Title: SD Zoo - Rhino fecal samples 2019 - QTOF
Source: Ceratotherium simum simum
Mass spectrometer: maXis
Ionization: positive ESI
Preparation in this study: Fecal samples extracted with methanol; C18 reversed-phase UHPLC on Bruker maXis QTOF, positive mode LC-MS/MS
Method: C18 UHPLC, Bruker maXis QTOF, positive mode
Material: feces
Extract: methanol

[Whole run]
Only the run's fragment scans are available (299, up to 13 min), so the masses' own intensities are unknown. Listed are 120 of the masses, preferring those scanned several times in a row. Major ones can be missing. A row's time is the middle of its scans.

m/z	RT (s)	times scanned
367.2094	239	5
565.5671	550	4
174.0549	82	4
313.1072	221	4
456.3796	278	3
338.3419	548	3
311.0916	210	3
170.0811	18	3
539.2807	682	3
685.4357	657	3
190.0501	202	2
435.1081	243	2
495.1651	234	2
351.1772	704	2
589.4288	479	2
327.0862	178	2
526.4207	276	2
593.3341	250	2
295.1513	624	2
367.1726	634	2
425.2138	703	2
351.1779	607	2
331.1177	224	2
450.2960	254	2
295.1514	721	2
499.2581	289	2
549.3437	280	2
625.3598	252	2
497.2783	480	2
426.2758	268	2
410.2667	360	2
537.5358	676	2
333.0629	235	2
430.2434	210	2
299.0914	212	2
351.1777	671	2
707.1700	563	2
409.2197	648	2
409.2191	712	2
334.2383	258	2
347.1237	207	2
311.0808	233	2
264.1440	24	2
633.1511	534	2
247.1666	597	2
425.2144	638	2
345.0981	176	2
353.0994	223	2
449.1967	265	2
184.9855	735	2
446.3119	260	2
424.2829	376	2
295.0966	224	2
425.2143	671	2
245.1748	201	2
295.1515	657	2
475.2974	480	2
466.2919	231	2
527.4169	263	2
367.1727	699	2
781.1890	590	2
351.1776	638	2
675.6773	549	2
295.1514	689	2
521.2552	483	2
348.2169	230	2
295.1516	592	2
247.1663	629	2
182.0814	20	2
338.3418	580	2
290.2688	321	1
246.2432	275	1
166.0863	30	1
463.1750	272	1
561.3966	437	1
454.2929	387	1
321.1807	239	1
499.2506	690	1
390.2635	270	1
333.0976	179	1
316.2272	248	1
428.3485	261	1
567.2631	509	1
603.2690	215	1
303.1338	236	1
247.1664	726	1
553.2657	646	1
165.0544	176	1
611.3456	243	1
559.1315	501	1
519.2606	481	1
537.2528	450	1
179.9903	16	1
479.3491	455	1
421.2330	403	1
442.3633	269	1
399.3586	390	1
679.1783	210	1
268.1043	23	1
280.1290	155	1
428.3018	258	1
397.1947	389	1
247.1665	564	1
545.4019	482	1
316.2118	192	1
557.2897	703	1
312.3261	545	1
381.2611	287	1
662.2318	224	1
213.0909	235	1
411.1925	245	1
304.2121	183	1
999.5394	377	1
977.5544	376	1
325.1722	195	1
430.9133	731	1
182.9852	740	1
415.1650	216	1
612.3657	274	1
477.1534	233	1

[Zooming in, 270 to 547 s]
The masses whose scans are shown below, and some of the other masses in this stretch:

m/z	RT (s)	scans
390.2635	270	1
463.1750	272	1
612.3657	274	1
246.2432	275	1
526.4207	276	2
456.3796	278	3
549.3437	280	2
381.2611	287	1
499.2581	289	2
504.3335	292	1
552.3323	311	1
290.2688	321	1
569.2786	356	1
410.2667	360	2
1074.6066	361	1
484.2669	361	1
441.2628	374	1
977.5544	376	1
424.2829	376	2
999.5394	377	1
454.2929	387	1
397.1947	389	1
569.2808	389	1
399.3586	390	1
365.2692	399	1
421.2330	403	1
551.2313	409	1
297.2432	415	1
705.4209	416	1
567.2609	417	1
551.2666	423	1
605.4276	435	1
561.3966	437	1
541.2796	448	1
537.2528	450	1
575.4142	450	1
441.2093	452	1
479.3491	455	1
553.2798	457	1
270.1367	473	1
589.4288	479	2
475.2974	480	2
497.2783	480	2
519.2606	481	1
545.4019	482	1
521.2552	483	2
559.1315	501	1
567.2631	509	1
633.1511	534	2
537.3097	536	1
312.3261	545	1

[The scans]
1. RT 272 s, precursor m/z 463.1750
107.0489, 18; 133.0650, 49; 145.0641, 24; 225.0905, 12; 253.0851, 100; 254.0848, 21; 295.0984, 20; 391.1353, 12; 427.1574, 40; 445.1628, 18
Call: Precursor loses H2O to 445.1628. Low-mass fragments fit 107.0489 C7H7O+. No formula scored well. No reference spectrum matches.

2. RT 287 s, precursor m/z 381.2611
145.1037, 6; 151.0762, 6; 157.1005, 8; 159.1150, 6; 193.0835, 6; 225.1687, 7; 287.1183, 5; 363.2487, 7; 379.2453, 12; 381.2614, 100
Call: Tentative composition C20H38NaO5+.

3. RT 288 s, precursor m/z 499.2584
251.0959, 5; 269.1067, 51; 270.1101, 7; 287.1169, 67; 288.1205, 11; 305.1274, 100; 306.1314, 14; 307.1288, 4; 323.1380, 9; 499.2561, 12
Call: Formula candidates: C23H39N4O6S+ 0.09. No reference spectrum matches.

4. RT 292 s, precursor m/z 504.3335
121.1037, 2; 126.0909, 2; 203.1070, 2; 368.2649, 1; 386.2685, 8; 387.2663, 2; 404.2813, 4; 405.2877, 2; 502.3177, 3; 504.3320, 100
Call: Tentative composition C29H46NO6+. (p = 0.69).
Peak assignments:
126.0909 C7H12NO+
203.1070 C13H15O2+
386.2685 C24H36NO3+
387.2663 C28H35O+
405.2877 C24H39NO4+•
504.3320 precursor

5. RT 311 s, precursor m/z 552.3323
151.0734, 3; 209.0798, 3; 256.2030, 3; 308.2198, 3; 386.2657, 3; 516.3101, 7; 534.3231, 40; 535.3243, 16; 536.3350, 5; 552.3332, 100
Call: Tentative composition C33H46NO6+. (p = 0.82).
Peak assignments:
209.0798 C11H13O4+
516.3101 C33H42NO4+ loss of 2 H2O
534.3231 C33H44NO5+ loss of H2O
552.3332 precursor

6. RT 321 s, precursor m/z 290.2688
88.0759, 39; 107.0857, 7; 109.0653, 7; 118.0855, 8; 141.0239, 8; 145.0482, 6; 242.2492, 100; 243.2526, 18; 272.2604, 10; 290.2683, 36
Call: Ion formula C16H36NO3+; adduct and structure open. A better scan would help confirm this.

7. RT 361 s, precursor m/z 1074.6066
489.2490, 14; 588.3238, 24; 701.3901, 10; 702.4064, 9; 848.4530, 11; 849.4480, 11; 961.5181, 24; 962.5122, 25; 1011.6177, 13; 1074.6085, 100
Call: Likely formula C56H83N9O10S ([M+H]+, ion C56H84N9O10S+). (p = 0.71).
Peak assignments:
961.5181 C50H73N8O9S+
1011.6177 C55H81N9O9+•
1074.6085 precursor
Candidates for C56H83N9O10S [M+H]+, with the chance of each:
CCC(C)C1N=C(O)C(CC(C)C)N=C(O)C(CC[S+](C)[O-])N=C(O)C(C(C)CC)N=C(O)C(C(C)C)N=C(O)C(Cc2ccccc2)N=C(O)C(Cc2ccccc2)N=C(O)C2CCCN2C(=O)C2CCCN2C1=O, p=49%
Cyclolinopeptide C, CCC(C)C1NC(=O)C(CC[S+](C)[O-])NC(=O)C(C(C)CC)NC(=O)C(C(C)C)NC(=O)C(Cc2ccccc2)NC(=O)C(Cc2ccccc2)NC(=O)C2CCCN2C(=O)C2CCCN2C(=O)C(C(C)CC)NC1=O, p=5%
not listed, p=46%

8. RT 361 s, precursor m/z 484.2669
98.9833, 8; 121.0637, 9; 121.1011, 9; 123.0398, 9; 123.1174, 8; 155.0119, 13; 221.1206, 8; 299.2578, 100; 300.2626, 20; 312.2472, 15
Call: Tentative composition C21H43NO9P+. (p = 0.90). Likely class: Glycerophospholipids. A better scan would help confirm this.
Peak assignments:
98.9833 H4O4P+
121.0637 C8H9O+
121.1011 C9H13+
123.1174 C9H15+
299.2578 C18H35O3+

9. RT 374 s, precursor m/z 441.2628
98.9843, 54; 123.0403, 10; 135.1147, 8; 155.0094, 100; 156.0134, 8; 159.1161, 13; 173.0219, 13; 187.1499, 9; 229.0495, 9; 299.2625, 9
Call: Tentative composition C20H42O8P+. (p = 0.57).
Peak assignments:
98.9843 H4O4P+
155.0094 C3H8O5P+
159.1161 C12H15+

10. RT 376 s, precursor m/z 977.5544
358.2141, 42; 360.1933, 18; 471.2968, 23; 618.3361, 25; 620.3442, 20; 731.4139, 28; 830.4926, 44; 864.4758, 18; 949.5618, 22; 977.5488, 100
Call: [M+H]+ of C51H76N8O9S; a weak lead is Cyclolinopeptide E, CCC(C)C1NC(=O)C(Cc2ccccc2)NC(=O)C(C(C)CC)NC(=O)C2CCCN2C(=O)C(Cc2ccccc2)NC(=O)C(C(C)C)NC(=O)C(C(C)CC)NC(=O)C(CC[S+](C)[O-])NC1=O or something close to it. (p = 0.52) Likely class: Carboxylic acids and derivatives.

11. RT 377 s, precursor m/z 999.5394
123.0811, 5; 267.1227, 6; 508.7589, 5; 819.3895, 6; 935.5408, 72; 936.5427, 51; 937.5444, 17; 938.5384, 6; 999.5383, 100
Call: Elutes with scan 10, and together they fit one molecule, C51H76N8O9S, as [M+H]+ there and [M+Na]+ here. That would make the ion C51H76N8NaO9S+.
Peak assignments:
123.0811 C8H11O+
936.5427 C50H73N8NaO8+•
999.5383 precursor
Candidates for C51H76N8O9S [M+Na]+, with the chance of each:
CCC(C)C1N=C(O)C(Cc2ccccc2)N=C(O)C(CC(C)C)N=C(O)C2CCCN2C(=O)C(Cc2ccccc2)N=C(O)C(C(C)C)N=C(O)C(CC(C)C)N=C(O)C(CC[S+](C)[O-])N=C1O, p=43%
Cyclolinopeptide E, CCC(C)C1NC(=O)C(Cc2ccccc2)NC(=O)C(C(C)CC)NC(=O)C2CCCN2C(=O)C(Cc2ccccc2)NC(=O)C(C(C)C)NC(=O)C(C(C)CC)NC(=O)C(CC[S+](C)[O-])NC1=O, p=10%
not listed, p=47%

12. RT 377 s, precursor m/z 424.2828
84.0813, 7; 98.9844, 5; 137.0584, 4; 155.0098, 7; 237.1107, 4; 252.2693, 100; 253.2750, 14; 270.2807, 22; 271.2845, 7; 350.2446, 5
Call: Likely formula C20H42NO6P ([M+H]+, ion C20H43NO6P+). (p = 0.88). Likely class: Glycerophospholipids.
Peak assignments:
84.0813 C5H10N+
98.9844 H4O4P+
155.0098 C3H8O5P+
252.2693 C17H34N+
350.2446 C17H37NO4P+ loss of C3H6O2

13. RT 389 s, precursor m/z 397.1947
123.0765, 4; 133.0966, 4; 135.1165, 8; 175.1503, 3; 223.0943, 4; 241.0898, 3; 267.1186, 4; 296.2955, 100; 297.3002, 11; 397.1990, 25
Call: Tentative composition C20H27F6O+. A better scan would help confirm this. Much of the strong signal is not assigned to this ion.

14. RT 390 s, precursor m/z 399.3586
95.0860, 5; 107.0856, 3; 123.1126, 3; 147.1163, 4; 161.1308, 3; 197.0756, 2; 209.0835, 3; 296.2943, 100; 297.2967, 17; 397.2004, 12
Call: Likely pendecamaine, CCCCCCCCCCCCCCCC(=O)NCCC[N+](C)(C)CC(=O)[O-] or a close isomer (C23H46N2O3, [M+H]+). (p = 0.76).
Peak assignments:
95.0860 C7H11+
296.2943 C19H38NO+

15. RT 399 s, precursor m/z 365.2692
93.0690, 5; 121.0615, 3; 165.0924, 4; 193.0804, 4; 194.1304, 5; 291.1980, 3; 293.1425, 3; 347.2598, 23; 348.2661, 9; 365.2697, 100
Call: Ion formula C22H37O4+; adduct and structure open. A better scan would help confirm this.

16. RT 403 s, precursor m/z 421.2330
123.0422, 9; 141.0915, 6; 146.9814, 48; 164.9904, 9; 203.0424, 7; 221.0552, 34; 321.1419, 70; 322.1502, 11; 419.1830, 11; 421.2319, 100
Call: Likely formula C18H39O7P ([M+Na]+, ion C18H39NaO7P+). (p = 0.97). Likely class: Organic phosphoric acids and derivatives.
Peak assignments:
141.0915 C8H13O2+
146.9814 C2H5NaO4P+
221.0552 C6H15NaO5P+
421.2319 precursor
Candidates for C18H39O7P [M+Na]+, with the chance of each:
Tri(butoxyethyl)phosphate, CCCCOCCOP(=O)(OCCOCCCC)OCCOCCCC, p=17%
not listed, p=83%

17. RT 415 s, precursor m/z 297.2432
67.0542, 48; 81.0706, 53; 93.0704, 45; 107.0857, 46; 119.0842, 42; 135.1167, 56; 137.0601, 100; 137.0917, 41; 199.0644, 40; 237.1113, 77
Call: Ion formula C18H33O3+; adduct and structure open.

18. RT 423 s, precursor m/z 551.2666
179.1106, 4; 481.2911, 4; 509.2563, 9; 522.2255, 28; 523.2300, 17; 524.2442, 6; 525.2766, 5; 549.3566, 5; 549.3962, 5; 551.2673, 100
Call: Tentative composition C33H35N4O4+. A better scan would help confirm this.

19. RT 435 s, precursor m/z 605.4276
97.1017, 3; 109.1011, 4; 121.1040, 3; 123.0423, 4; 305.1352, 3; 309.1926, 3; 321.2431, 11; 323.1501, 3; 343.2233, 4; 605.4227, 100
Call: Low-mass fragments fit 109.1011 C8H13+, 97.1017 C7H13+. No formula scored well. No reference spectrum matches.

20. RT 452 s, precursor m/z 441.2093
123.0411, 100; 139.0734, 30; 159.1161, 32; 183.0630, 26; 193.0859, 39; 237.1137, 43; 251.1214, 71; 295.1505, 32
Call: Likely formula C20H34O9 ([M+Na]+, ion C20H34NaO9+). A better scan would help confirm this. (p = 0.81).
Peak assignments:
123.0411 C5H8NaO2+
139.0734 C6H12NaO2+
159.1161 C12H15+
183.0630 C7H12NaO4+
193.0859 C11H13O3+
295.1505 C14H24NaO5+

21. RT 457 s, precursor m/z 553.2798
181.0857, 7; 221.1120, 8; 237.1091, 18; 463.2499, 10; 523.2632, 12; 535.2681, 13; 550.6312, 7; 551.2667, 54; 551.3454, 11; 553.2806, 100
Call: Precursor loses H2O to 535.2681. No formula scored well. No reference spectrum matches.

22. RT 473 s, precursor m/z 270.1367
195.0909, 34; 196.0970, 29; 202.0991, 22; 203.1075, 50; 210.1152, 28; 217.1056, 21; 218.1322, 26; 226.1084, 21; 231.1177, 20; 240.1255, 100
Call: Precursor loses CH2O to 240.1255, C2H4O2 to 210.1152. No formula scored well. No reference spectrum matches.

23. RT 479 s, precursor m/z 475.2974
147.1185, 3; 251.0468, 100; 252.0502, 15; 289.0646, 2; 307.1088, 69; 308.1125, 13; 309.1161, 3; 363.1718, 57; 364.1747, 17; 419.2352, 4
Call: Likely formula C28H43O4P ([M+H]+, ion C28H44O4P+). (p = 0.90).
Peak assignments:
251.0468 C12H12O4P+
307.1088 C16H20O4P+
363.1718 C20H28O4P+
419.2352 C24H36O4P+ loss of C4H8

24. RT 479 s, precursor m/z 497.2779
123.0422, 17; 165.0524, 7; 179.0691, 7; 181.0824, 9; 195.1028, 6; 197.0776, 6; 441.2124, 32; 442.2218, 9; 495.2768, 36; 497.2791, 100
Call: Comes out with scan 23, and the two masses fit one molecule, C28H43O4P, as [M+H]+ there and [M+Na]+ here. Without that clue: Tentative composition C24H41N4O5S+. A better scan would help confirm this.

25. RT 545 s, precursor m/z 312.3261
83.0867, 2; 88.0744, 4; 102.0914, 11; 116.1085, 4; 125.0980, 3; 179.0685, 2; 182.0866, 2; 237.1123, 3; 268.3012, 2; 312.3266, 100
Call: [M+H]+ of C20H41NO; a weak lead is amylamine-C15:0, CCCCCCCCCCCCCCC(=O)NCCCCC or something close to it.

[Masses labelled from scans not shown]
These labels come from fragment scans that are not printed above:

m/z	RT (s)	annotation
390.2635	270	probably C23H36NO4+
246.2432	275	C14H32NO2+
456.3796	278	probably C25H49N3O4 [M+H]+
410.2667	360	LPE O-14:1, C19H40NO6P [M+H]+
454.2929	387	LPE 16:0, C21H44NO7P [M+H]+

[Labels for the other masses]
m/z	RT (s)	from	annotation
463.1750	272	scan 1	no label
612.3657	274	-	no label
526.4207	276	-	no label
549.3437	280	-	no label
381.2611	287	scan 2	tentatively C20H38NaO5+
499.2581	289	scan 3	no label
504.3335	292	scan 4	tentatively C29H46NO6+
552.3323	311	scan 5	tentatively C33H46NO6+
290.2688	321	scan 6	probably C16H36NO3+
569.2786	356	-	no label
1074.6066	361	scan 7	probably C56H83N9O10S [M+H]+
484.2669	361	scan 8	tentatively C21H43NO9P+
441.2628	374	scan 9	tentatively C20H42O8P+
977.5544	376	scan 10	tentatively Cyclolinopeptide E or an isomer, C51H76N8O9S [M+H]+
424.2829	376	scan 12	probably C20H42NO6P [M+H]+
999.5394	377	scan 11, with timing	probably [M+Na]+ of the molecule that gives 977.5544 (tentatively Cyclolinopeptide E or an isomer)
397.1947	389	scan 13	tentatively C20H27F6O+ (the spectrum may be mixed)
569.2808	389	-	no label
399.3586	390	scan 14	likely pendecamaine or an isomer, C23H46N2O3 [M+H]+, usually a lab contaminant
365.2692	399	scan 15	probably C22H37O4+
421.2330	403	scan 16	probably C18H39O7P [M+Na]+
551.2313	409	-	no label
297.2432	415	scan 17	probably C18H33O3+
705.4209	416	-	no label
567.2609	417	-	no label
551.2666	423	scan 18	tentatively C33H35N4O4+
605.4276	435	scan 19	no label
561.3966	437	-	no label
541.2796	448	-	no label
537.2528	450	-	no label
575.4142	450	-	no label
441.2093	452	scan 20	probably C20H34O9 [M+Na]+
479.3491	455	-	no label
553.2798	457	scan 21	no label
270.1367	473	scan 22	no label
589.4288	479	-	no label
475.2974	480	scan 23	probably C28H43O4P [M+H]+
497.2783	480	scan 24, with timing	tentatively C24H41N4O5S+, though it may just be [M+Na]+ of the molecule that gives 475.2974 (C28H43O4P)
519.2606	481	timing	probably [M+2Na-H]+ of the molecule that gives 475.2974 (C28H43O4P)
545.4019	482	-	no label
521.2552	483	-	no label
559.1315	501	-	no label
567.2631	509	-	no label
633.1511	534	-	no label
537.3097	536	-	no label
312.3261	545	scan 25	tentatively amylamine-C15:0 or an isomer, C20H41NO [M+H]+

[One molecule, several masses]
- At 376 s, 2 masses probably come from one molecule, tentatively Cyclolinopeptide E or an isomer (C51H76N8O9S): 977.5544 [M+H]+ and 999.5394 [M+Na]+.
- At 480 s, 2 masses probably come from one molecule, C28H43O4P: 475.2974 [M+H]+ and 519.2606 [M+2Na-H]+.